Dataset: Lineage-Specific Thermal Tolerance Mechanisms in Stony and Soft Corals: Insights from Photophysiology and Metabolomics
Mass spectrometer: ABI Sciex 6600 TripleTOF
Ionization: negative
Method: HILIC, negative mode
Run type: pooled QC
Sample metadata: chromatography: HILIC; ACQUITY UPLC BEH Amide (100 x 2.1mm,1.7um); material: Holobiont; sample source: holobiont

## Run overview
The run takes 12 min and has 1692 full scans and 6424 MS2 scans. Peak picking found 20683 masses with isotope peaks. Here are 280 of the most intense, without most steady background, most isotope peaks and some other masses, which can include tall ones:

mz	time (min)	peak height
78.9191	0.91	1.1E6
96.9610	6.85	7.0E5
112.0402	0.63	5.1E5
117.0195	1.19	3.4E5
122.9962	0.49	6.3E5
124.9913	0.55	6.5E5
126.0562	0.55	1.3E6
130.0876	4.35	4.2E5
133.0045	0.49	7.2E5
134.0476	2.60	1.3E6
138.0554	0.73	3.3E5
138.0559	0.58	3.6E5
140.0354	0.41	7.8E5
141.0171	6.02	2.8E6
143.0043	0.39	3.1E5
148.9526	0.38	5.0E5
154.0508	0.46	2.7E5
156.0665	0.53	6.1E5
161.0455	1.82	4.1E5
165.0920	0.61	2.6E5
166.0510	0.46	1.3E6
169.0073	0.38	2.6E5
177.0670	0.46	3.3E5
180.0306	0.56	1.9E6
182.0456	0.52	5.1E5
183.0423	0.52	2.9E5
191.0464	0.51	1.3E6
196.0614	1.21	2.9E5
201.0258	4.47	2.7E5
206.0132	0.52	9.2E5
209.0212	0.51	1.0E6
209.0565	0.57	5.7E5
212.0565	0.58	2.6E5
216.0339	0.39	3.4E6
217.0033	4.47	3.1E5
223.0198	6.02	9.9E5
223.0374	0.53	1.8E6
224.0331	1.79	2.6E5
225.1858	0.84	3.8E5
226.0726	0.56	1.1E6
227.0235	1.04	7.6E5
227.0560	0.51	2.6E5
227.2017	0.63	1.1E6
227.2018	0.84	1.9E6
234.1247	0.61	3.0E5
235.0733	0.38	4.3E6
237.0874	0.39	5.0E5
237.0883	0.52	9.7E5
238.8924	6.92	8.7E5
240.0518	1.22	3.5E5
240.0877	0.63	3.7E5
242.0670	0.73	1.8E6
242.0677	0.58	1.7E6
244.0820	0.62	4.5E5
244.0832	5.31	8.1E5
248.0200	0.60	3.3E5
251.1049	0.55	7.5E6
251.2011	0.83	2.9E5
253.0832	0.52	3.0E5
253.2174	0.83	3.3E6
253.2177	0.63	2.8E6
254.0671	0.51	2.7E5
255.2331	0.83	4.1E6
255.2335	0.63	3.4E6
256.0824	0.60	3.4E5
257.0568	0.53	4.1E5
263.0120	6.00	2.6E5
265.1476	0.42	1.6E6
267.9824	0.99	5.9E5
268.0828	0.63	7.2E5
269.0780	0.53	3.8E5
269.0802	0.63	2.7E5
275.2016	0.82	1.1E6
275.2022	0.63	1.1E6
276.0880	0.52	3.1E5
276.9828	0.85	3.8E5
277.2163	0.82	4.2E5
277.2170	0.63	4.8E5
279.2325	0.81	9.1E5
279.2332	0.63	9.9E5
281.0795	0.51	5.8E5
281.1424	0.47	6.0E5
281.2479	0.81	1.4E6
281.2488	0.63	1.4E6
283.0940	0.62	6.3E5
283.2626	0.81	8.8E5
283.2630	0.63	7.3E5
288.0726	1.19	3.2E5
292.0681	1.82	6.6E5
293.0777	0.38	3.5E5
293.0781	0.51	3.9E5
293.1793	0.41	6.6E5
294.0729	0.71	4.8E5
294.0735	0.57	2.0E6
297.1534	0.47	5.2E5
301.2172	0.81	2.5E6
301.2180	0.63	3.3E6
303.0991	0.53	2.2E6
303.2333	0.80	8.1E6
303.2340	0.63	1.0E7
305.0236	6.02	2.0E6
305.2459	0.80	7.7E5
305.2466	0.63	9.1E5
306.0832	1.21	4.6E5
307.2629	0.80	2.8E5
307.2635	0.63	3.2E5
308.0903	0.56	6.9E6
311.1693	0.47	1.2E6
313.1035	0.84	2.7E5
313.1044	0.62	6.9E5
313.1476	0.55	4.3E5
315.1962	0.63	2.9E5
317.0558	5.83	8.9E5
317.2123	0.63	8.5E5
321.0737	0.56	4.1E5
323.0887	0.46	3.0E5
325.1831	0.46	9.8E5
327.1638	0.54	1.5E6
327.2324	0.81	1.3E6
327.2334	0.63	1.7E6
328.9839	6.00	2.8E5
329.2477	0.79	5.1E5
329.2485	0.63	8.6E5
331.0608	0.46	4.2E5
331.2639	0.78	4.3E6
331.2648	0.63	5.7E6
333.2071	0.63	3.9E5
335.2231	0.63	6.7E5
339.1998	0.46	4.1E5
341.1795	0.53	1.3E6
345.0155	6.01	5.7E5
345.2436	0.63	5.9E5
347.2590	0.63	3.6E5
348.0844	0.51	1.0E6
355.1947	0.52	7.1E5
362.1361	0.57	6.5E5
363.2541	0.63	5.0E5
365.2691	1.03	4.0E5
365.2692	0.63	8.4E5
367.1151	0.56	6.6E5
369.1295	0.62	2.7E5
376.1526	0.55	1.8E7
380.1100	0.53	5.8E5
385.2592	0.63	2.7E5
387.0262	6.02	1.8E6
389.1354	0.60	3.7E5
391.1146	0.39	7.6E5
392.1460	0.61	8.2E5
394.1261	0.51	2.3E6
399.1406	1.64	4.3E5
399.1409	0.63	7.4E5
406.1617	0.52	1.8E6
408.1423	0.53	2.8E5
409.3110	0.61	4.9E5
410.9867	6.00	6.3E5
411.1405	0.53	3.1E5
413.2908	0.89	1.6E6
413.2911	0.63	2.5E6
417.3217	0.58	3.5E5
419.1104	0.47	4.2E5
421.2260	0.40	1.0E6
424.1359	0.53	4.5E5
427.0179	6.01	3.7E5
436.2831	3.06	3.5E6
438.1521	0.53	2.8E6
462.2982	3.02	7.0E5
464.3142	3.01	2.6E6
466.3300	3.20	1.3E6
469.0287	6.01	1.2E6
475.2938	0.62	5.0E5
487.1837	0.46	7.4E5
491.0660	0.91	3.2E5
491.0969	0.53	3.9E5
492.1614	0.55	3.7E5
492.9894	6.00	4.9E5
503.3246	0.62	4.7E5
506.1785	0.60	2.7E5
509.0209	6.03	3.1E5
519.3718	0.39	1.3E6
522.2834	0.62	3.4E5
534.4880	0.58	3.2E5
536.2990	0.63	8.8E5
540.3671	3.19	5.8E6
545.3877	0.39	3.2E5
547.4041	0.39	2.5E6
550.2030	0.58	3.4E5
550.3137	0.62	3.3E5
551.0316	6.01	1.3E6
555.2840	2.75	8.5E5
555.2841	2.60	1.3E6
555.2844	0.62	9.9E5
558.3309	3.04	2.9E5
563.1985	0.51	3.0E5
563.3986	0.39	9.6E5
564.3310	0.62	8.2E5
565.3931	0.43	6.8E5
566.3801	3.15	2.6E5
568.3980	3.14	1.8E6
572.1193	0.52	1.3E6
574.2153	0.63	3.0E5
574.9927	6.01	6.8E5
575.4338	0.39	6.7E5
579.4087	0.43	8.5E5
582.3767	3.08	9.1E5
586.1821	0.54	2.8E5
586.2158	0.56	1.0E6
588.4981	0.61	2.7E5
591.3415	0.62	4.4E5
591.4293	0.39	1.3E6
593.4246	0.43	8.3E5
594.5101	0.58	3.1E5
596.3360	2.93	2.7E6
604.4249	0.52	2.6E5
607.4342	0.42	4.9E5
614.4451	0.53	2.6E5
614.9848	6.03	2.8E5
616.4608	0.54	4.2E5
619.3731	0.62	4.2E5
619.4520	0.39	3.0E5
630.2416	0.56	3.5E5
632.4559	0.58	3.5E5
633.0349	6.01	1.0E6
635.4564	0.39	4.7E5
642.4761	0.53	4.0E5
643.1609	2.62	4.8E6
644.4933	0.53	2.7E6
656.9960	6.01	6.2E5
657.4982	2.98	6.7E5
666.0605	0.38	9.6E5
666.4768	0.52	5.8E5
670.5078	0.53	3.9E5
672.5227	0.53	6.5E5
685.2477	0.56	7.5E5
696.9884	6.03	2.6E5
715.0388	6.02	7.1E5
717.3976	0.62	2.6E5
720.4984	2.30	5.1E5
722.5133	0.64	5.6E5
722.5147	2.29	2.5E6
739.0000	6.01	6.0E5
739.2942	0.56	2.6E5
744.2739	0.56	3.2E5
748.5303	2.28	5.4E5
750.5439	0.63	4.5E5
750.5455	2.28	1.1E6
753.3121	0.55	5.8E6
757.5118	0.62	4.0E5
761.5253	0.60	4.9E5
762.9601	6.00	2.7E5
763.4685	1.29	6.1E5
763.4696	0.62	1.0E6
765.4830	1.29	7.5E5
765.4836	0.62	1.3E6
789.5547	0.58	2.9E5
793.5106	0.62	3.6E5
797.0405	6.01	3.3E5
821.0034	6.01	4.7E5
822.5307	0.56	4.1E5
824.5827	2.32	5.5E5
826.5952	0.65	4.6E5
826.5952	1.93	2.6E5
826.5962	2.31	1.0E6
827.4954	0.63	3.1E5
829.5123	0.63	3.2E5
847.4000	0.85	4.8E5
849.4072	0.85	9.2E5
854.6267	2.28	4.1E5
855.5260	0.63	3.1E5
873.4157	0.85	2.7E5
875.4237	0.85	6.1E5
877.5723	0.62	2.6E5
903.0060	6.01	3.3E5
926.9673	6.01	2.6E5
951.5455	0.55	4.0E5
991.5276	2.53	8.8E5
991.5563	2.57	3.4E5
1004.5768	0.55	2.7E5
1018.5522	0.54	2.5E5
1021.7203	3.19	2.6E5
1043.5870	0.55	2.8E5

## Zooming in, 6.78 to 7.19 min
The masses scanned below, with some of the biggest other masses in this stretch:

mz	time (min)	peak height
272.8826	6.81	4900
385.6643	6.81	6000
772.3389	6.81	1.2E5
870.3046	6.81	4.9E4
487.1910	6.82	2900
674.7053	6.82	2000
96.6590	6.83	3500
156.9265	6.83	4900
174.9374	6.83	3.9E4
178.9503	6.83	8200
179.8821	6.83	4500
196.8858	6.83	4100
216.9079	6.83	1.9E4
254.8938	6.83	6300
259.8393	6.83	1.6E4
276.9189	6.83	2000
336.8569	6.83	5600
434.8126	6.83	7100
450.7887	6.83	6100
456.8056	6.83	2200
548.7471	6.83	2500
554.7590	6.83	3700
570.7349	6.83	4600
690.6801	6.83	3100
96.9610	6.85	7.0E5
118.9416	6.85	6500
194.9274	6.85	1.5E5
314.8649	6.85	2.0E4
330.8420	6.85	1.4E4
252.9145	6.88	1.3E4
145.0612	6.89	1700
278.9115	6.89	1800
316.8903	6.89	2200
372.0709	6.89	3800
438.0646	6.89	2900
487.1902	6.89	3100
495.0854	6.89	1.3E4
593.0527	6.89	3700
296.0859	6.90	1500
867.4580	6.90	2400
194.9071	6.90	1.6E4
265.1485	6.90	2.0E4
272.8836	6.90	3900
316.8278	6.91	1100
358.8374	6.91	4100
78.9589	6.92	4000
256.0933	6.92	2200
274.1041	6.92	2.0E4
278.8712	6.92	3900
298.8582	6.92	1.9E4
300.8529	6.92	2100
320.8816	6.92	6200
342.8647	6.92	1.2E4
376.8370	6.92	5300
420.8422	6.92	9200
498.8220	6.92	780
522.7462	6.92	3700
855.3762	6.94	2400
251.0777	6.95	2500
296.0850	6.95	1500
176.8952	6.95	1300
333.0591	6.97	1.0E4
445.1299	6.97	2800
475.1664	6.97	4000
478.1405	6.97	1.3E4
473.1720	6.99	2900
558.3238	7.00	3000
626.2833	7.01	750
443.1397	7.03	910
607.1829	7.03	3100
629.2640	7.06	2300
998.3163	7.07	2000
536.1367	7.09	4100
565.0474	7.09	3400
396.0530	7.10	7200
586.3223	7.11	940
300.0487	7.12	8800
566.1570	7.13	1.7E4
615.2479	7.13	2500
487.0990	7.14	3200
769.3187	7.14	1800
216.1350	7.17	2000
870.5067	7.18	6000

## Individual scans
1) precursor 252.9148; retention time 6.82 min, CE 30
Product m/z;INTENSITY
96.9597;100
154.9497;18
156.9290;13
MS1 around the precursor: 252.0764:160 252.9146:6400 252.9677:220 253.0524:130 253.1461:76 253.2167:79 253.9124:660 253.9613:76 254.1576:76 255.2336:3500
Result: Likely inorganic or metal-containing ion. This scan alone may not settle the call. Confidence 0.78.

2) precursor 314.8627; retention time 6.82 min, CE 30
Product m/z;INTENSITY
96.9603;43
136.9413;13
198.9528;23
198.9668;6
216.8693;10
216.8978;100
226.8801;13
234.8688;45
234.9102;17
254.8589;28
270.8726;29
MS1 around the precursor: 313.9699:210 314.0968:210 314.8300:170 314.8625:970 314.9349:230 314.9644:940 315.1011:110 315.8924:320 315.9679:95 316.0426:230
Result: Likely inorganic or metal-containing ion. This scan alone may not settle the call. Confidence 0.78. The spectrum may be mixed.

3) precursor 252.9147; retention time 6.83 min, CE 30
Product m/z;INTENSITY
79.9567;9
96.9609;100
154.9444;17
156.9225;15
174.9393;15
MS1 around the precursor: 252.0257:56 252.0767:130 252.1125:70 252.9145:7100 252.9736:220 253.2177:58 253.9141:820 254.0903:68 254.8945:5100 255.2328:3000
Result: Likely inorganic or metal-containing ion. This scan alone may not settle the call. Confidence 0.78.

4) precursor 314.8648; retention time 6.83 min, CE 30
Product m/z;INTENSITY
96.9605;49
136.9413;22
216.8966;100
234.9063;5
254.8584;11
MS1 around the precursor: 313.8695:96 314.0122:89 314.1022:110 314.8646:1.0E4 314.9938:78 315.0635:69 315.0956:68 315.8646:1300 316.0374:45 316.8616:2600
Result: Likely inorganic or metal-containing ion. Confidence 0.80.

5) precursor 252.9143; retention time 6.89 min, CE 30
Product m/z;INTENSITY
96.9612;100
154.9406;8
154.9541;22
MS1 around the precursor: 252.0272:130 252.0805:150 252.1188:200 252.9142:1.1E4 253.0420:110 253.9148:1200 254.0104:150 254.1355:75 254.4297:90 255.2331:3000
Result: Likely inorganic or metal-containing ion. Confidence 0.80.

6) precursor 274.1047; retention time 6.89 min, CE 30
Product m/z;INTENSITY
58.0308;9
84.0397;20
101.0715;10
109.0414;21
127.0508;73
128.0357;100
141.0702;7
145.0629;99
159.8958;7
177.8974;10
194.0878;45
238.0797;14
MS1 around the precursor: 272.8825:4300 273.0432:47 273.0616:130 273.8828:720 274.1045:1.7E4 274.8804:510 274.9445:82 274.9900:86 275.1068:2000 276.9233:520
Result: Ion formula C10H16N3O6-; adduct and structure open. Confidence 1.00. Likely class: Carboxylic acids and derivatives.
Fragment ions:
  58.0308 C2H4NO-
  101.0715 C4H9N2O- loss of C6H7NO5
  109.0414 C5H5N2O- loss of C5H11NO5
  127.0508 C5H7N2O2- loss of C5H9NO4
  128.0357 C5H6NO3- loss of C5H10N2O3
  145.0629 C5H9N2O3- loss of C5H7NO3

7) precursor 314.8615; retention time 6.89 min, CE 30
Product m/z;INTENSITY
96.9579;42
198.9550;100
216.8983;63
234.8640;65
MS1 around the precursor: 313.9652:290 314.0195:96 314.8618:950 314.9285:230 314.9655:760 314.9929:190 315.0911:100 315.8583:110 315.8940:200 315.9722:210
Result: Likely inorganic or metal-containing ion. This scan alone may not settle the call. Confidence 0.78. The spectrum may be mixed.

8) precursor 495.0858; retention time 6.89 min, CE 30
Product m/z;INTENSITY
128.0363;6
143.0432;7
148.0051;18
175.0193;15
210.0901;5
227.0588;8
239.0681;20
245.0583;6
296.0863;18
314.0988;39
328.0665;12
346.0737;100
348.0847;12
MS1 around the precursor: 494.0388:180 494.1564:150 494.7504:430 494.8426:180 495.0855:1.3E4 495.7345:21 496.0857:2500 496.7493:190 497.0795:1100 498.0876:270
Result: C16H23N4O10S2-; most likely C16H24N4O10S2 as [M-H]-. No structure assigned. Confidence 0.83.
Fragment ions:
  128.0363 C5H6NO3-
Structure candidates for C16H24N4O10S2 [M-H]-, most likely first:
  CC(=O)NC(CCC(=O)NC(CSSCC(NC=O)C(=O)O)C(=O)NCC(=O)O)C(=O)O (in silico), p=0.16
  none of these, p=0.84

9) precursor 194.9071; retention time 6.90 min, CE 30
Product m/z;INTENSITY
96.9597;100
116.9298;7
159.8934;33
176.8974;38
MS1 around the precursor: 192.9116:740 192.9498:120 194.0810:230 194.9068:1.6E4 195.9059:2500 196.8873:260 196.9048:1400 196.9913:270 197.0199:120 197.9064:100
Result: Likely inorganic or metal-containing ion. This scan alone may not settle the call. Confidence 0.78.

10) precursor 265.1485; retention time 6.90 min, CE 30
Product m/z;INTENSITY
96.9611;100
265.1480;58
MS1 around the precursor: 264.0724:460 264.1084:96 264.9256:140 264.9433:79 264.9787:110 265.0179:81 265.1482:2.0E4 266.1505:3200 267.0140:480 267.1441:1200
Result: C12H25O4S-; most likely C12H26O4S as [M-H]-. No structure assigned. Confidence 0.85. Likely class: Organic sulfuric acids and derivatives.
Fragment ions:
  96.9611 HO4S- loss of C12H24
  265.1480 C12H25O4S- (precursor)
Structure candidates for C12H26O4S [M-H]-, most likely first:
  dodecan-5-yl hydrogen sulfate, CCCCCCCC(CCCC)OS(=O)(=O)O, p=0.15
  dodecan-6-yl hydrogen sulfate, CCCCCCC(CCCCC)OS(=O)(=O)O, p=0.07
  Dodecyl sulfate, CCCCCCCCCCCCOS(=O)(=O)O, p=0.06
  7-methylundecyl hydrogen sulfate, CCCCC(C)CCCCCCOS(=O)(=O)O, p=0.06
  2-methylundecyl hydrogen sulfate, CCCCCCCCCC(C)COS(=O)(=O)O, p=0.05
  none of these, p=0.61

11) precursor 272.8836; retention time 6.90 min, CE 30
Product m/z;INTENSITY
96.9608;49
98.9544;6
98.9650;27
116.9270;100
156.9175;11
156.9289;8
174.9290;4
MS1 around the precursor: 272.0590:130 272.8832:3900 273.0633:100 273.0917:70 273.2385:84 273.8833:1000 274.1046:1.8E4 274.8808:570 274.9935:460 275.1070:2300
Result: Likely inorganic or metal-containing ion. This scan alone may not settle the call. Confidence 0.78.

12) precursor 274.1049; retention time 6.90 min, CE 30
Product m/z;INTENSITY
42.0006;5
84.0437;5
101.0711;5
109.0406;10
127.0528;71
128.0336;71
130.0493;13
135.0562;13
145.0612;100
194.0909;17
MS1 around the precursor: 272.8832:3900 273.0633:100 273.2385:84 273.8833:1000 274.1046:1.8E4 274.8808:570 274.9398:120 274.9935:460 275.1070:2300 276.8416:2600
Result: Ion formula C10H16N3O6-; adduct and structure open. Confidence 1.00. Likely class: Carboxylic acids and derivatives.
Fragment ions:
  84.0437 C4H6NO- loss of C6H10N2O5
  101.0711 C4H9N2O- loss of C6H7NO5
  109.0406 C5H5N2O- loss of C5H11NO5
  128.0336 C5H6NO3- loss of C5H10N2O3
  130.0493 C5H8NO3- loss of C5H8N2O3
  135.0562 C7H7N2O- loss of C3H9NO5
  145.0612 C5H9N2O3- loss of C5H7NO3

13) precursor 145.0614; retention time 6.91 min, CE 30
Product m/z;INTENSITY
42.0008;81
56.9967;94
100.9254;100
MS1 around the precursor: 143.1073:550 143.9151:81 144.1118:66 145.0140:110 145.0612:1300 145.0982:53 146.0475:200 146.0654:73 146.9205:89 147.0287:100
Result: Comes out with scan 12, whose fragments include this mass, so it may be a piece formed before the scan. Going by this scan only: Tentative composition C5H9N2O3-. Some main peaks are unassigned, so the spectrum may be mixed.

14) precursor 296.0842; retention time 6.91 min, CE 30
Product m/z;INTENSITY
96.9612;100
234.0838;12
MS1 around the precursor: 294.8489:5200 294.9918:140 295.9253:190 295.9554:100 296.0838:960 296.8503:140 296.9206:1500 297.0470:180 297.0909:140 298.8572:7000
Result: Elutes with scan 8, whose fragments include this mass, so it may be a piece broken off in the ion source. Without that clue: Ion formula C10H15N3NaO6-; adduct and structure open. Another ion of the same compound would help confirm this. Some main peaks are unassigned, so the spectrum may be mixed.

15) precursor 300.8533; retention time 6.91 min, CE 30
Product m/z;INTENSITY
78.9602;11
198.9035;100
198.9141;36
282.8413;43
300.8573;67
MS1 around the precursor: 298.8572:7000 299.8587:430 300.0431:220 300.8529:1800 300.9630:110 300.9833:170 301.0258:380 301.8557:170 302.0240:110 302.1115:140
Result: Likely inorganic or metal-containing ion. This scan alone may not settle the call. Confidence 0.78.

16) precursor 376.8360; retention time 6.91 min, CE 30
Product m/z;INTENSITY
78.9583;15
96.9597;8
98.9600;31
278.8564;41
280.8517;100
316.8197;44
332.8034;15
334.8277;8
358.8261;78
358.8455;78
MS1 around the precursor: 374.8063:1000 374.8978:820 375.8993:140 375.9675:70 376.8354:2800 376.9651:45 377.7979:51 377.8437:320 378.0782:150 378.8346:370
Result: Likely inorganic or metal-containing ion. This scan alone may not settle the call. Confidence 0.78.

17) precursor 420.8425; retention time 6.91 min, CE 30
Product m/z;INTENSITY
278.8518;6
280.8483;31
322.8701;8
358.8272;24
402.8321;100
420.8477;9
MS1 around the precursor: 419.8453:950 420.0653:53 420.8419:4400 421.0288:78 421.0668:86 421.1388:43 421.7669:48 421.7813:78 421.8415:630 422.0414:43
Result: Likely inorganic or metal-containing ion. Confidence 0.80.

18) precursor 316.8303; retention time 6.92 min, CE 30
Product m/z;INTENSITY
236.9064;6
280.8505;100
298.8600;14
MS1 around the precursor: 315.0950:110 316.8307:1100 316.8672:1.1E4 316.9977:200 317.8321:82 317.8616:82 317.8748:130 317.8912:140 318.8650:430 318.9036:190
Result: Likely inorganic or metal-containing ion. Confidence 0.80. The spectrum may be mixed.

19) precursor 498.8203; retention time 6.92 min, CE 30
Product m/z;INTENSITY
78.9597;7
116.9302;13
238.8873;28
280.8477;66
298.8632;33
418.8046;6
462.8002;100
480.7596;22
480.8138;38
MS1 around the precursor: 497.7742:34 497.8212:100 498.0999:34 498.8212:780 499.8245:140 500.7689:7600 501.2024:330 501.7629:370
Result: Likely inorganic or metal-containing ion. Confidence 0.80.

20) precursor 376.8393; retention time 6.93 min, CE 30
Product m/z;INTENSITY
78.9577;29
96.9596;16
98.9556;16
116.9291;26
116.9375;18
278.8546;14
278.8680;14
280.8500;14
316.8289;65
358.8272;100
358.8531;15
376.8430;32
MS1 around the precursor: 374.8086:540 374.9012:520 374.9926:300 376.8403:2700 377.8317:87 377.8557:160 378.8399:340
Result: Likely inorganic or metal-containing ion. This scan alone may not settle the call. Confidence 0.77.

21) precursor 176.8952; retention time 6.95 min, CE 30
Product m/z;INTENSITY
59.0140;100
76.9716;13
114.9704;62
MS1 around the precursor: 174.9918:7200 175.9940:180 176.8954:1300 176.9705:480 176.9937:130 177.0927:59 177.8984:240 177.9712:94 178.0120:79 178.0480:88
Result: Likely inorganic or metal-containing ion. This scan alone may not settle the call. Confidence 0.78.

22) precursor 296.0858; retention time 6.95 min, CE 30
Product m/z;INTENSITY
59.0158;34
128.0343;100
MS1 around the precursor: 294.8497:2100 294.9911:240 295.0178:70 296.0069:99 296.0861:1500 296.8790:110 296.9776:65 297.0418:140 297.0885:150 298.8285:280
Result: Likely gamma-Glutamylglutamine, NC(=O)CCC(NC(=O)CCC(N)C(=O)O)C(=O)O (C10H17N3O6, [M+Na-2H]-). Confidence 0.75. Likely class: Carboxylic acids and derivatives. Another ion of the same compound would help confirm this.
Fragment ions:
  128.0343 C5H6NO3- loss of C5H9N2NaO3

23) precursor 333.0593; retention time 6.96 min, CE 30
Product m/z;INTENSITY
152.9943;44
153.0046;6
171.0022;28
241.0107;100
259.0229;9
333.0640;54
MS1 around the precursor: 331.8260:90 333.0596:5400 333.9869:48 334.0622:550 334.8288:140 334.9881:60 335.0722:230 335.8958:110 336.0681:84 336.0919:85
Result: Precursor loses C6H12O6 to 152.9943. Candidate ion formulas, none certain: C12H17N2O5S2- 0.10.

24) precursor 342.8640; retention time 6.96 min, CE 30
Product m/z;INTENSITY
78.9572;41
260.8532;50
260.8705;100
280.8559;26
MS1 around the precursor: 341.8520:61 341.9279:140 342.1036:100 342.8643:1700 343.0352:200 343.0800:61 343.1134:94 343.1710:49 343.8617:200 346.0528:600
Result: Likely inorganic or metal-containing ion. This scan alone may not settle the call. Confidence 0.70.

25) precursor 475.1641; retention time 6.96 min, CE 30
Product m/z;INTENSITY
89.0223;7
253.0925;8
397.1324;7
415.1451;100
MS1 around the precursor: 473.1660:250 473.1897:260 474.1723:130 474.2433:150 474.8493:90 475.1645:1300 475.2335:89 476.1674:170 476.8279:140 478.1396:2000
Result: C17H31O15-; most likely C15H28O13 as [M+CH3COO]-. No structure assigned. Confidence 0.95.
Fragment ions:
  253.0925 C9H17O8-
  397.1324 C15H25O12- loss of C2H6O3
  415.1451 C15H27O13- loss of C2H4O2
Structure candidates for C15H28O13 [M+CH3COO]-, most likely first:
  OCC1OC(OCC(O)COC2OC(CO)C(O)C(O)C2O)C(O)C(O)C1O, p=0.08
  OCC(O)C(O)C1OC(CO)C(OC2OC(CO)C(O)C(O)C2O)C(O)C1O, p=0.03
  none of these, p=0.89

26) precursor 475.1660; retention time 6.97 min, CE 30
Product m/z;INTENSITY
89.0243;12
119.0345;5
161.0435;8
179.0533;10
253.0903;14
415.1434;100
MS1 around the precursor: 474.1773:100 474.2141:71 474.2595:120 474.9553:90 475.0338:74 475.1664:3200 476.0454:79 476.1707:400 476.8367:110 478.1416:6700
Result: C17H31O15-; most likely C15H28O13 as [M+CH3COO]-. No structure assigned. Confidence 0.96. Likely class: Glycerolipids.
Fragment ions:
  89.0243 C3H5O3-
  119.0345 C4H7O4-
  253.0903 C9H17O8-
  415.1434 C15H27O13- loss of C2H4O2
Structure candidates for C15H28O13 [M+CH3COO]-, most likely first:
  OCC1OC(OCC(O)COC2OC(CO)C(O)C(O)C2O)C(O)C(O)C1O, p=0.08
  OCC(O)C(O)C1OC(CO)C(OC2OC(CO)C(O)C(O)C2O)C(O)C1O, p=0.03
  none of these, p=0.89

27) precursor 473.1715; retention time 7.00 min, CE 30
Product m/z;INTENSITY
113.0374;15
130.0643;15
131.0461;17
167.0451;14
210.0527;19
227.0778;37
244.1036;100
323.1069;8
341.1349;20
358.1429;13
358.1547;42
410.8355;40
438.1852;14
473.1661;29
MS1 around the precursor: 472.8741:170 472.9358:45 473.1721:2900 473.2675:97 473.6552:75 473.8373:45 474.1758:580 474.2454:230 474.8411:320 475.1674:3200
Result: C16H25N8O9-; most likely C16H26N8O9 as [M-H]-. No structure assigned. This scan alone may not settle the call. Confidence 0.91.
Fragment ions:
  131.0461 C4H7N2O3-
  167.0451 C7H7N2O3-
Structure candidates for C16H26N8O9 [M-H]-, most likely first:
  NCC(=O)NCC(=O)NC(CC(N)=O)C(=O)NC(CC(N)=O)C(=O)NC(CC(N)=O)C(=O)O, p=0.07
  NC(=O)CC(N)C(=O)NC(CC(N)=O)C(=O)NC(CC(N)=O)C(=O)NC(CC(N)=O)C(=O)O (in silico), p=0.05
  NC(=O)CC(N)C(=O)NCC(=O)NCC(=O)NC(CC(N)=O)C(=O)NC(CC(N)=O)C(=O)O, p=0.05
  NCC(=O)NCC(=O)NCC(=O)NCC(=O)NCC(=O)NCC(=O)NCC(=O)NCC(=O)O, p=0.04
  NCC(=O)NCC(=O)NCC(=O)NCC(=O)NC(CC(N)=O)C(=O)NC(CC(N)=O)C(=O)O, p=0.03
  none of these, p=0.76

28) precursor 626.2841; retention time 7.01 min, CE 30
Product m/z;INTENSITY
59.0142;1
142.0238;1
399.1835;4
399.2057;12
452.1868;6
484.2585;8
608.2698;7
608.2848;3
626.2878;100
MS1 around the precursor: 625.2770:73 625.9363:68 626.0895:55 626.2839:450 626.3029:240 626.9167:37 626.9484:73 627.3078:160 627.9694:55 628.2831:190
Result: Precursor loses H2O to 608.2698. By mass alone: 59.0142 C2H3O2-. Candidate ion formulas, none certain: C36H40N3O7- 0.10.

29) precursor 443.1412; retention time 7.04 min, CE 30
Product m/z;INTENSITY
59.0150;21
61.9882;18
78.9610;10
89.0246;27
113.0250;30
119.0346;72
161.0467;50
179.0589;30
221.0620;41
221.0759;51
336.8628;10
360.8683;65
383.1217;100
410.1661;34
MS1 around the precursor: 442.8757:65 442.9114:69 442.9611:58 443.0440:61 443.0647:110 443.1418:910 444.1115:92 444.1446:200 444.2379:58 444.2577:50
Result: Tentative composition C16H27O14-. Confidence 0.87.
Fragment ions:
  59.0150 C2H3O2-
  89.0246 C3H5O3-
  113.0250 C5H5O3-
  119.0346 C4H7O4-
  161.0467 C6H9O5-
  221.0620 C15H9O2-
  383.1217 C14H23O12- loss of C2H4O2

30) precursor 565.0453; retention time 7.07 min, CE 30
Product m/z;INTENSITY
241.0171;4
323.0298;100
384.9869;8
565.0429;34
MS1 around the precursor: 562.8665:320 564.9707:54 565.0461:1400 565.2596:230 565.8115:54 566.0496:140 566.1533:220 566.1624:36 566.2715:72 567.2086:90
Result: [M-H]-, C15H24N2O17P2, O=c1nc(O)ccn1C1OC(COP(=O)(O)OP(=O)(O)OC2OC(CO)C(O)C(O)C2O)C(O)C1O, Uridine diphosphate glucose [level 2] Regioisomers cannot be ruled out by MS2. Class: Nucleosides, nucleotides, and analogues / Pyrimidine nucleotides.

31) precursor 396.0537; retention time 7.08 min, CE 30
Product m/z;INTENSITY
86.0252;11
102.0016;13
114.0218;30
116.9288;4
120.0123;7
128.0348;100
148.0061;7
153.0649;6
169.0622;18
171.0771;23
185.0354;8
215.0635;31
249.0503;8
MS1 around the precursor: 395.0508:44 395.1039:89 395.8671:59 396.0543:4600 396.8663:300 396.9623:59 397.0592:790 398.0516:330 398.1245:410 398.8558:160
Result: C12H18N3O8S2-; most likely C12H19N3O8S2 as [M-H]-. No structure assigned. Confidence 0.99. Likely class: Carboxylic acids and derivatives.
Fragment ions:
  86.0252 C3H4NO2-
  102.0016 C3H4NOS-
  120.0123 C3H6NO2S-
  128.0348 C5H6NO3-
  148.0061 C4H6NO3S-
  169.0622 C7H9N2O3-
  171.0771 C7H11N2O3-
  215.0635 C12H11N2S-
  249.0503 C11H9N2O5-
Structure candidates for C12H19N3O8S2 [M-H]-, most likely first:
  NC(CCC(=O)NC(CSSCC(NC=O)C(=O)O)C(=O)O)C(=O)O (in silico), p=0.16
  none of these, p=0.84

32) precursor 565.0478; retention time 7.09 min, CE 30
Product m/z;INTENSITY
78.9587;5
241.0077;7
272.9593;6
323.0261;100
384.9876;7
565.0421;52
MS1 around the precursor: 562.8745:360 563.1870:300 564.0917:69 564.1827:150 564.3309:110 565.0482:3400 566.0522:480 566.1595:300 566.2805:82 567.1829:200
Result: Neutral formula C15H24N2O17P2 ([M-H]-); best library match Uridine diphosphate glucose, SMILES O=c1nc(O)ccn1C1OC(COP(=O)(O)OP(=O)(O)OC2OC(CO)C(O)C(O)C2O)C(O)C1O. Isomers are not excluded. Class: Pyrimidine nucleotides.
Fragment ions:
  78.9587 O3P-
  565.0421 C15H23N2O17P2- (precursor)

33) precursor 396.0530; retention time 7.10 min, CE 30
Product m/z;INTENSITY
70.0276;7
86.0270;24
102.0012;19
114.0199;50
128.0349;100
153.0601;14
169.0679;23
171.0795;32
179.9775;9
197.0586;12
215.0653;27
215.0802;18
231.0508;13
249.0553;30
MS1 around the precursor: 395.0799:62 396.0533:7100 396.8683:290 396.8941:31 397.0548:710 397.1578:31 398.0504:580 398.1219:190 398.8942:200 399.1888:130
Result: C12H18N3O8S2-; most likely C12H19N3O8S2 as [M-H]-. No structure assigned. Confidence 0.97. Likely class: Carboxylic acids and derivatives.
Fragment ions:
  102.0012 C3H4NOS-
  114.0199 C4H4NO3-
  128.0349 C5H6NO3-
  153.0601 C5H13O3S-
  169.0679 C9H13OS-
  197.0586 C5H13N2O4S- loss of C7H5NO4S
  249.0553 C8H13N2O5S- loss of C4H5NO3S
Structure candidates for C12H19N3O8S2 [M-H]-, most likely first:
  NC(CCC(=O)NC(CSSCC(NC=O)C(=O)O)C(=O)O)C(=O)O (in silico), p=0.16
  none of these, p=0.84

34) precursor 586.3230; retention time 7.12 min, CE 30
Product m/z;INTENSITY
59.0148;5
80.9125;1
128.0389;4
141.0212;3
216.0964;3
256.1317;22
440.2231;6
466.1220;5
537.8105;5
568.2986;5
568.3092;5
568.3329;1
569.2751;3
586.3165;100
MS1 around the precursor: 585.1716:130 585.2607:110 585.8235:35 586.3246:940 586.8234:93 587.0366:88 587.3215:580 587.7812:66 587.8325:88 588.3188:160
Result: Precursor loses H2O to 568.3092. By mass alone: 59.0148 C2H3O2-.

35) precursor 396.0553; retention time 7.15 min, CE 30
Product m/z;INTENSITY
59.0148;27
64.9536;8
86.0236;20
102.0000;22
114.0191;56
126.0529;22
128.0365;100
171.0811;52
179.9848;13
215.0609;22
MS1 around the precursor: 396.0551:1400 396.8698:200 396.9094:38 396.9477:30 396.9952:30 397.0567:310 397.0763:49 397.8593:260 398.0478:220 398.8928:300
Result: C12H18N3O8S2-; most likely C12H19N3O8S2 as [M-H]-. No structure assigned. Confidence 0.97. Likely class: Carboxylic acids and derivatives.
Fragment ions:
  59.0148 C2H3O2-
  64.9536 HS2-
  86.0236 C3H4NO2-
  114.0191 C4H4NO3-
  128.0365 C5H6NO3-
Structure candidates for C12H19N3O8S2 [M-H]-, most likely first:
  NC(CCC(=O)NC(CSSCC(NC=O)C(=O)O)C(=O)O)C(=O)O (in silico), p=0.16
  none of these, p=0.84

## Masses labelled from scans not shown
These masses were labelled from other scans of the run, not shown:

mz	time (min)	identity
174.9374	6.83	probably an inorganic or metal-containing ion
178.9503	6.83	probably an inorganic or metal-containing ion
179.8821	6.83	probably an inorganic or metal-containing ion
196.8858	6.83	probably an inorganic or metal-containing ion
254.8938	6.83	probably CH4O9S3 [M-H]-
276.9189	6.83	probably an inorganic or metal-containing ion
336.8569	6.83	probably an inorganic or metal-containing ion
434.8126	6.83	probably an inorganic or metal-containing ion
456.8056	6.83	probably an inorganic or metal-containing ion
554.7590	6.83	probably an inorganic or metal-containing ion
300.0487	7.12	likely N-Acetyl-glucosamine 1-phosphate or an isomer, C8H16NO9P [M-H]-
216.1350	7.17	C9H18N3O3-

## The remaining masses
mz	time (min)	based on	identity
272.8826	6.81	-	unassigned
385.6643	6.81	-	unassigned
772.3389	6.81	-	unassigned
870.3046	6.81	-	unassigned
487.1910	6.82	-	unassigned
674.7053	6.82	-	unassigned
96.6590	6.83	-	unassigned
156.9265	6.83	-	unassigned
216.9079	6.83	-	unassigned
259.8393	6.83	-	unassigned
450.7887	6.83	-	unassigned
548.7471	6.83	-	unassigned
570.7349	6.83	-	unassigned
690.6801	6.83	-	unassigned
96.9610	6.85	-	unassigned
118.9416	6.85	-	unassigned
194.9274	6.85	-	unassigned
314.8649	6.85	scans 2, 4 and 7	probably an inorganic or metal-containing ion
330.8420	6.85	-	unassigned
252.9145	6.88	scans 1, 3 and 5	probably an inorganic or metal-containing ion
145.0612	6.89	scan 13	tentatively C5H9N2O3- (the spectrum may be mixed)
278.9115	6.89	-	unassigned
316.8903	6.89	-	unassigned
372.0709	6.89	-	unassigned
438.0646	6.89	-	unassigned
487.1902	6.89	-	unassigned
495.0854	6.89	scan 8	probably C16H24N4O10S2 [M-H]-
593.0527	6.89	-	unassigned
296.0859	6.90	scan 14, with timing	C10H15N3NaO6-, probably an in-source fragment of the molecule that gives 495.0854 (C16H24N4O10S2)
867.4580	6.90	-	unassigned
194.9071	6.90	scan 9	probably an inorganic or metal-containing ion
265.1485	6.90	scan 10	probably C12H26O4S [M-H]-
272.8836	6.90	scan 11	probably an inorganic or metal-containing ion
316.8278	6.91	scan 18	probably an inorganic or metal-containing ion
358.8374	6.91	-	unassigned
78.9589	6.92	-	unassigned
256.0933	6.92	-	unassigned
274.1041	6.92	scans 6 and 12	C10H16N3O6-
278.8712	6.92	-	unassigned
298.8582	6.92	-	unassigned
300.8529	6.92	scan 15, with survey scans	probably an isotope peak of 298.8582
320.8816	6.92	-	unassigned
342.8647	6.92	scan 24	probably an inorganic or metal-containing ion
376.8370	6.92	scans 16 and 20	probably an inorganic or metal-containing ion
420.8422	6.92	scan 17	probably an inorganic or metal-containing ion
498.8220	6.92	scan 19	probably an inorganic or metal-containing ion
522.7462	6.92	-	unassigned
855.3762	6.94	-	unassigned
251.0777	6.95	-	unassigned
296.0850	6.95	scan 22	likely gamma-Glutamylglutamine, C10H17N3O6 [M+Na-2H]-
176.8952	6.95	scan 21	probably an inorganic or metal-containing ion
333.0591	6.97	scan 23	unassigned
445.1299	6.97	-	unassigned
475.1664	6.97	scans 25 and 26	probably C15H28O13 [M+CH3COO]-
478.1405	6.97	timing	probably [M+NO3]- of the molecule that gives 475.1664 (C15H28O13)
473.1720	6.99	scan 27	probably C16H26N8O9 [M-H]-
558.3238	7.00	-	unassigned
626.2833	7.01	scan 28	unassigned
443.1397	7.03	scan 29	tentatively C16H27O14-
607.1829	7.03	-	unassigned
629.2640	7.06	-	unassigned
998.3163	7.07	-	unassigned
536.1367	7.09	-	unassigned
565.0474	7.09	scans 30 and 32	putatively Uridine diphosphate glucose or an isomer, C15H24N2O17P2 [M-H]-
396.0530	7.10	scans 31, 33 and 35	probably C12H19N3O8S2 [M-H]-
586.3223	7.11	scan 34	unassigned
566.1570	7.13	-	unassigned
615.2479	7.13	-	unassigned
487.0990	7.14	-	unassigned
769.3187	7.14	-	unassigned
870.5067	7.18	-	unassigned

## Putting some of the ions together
- At 6.89 min, 2 masses probably come from one molecule, C16H24N4O10S2: 495.0854 [M-H]- and 296.0859 fragment.
- At 6.97 min, 2 masses probably come from one molecule, C15H28O13: 475.1664 [M+CH3COO]- and 478.1405 [M+NO3]-.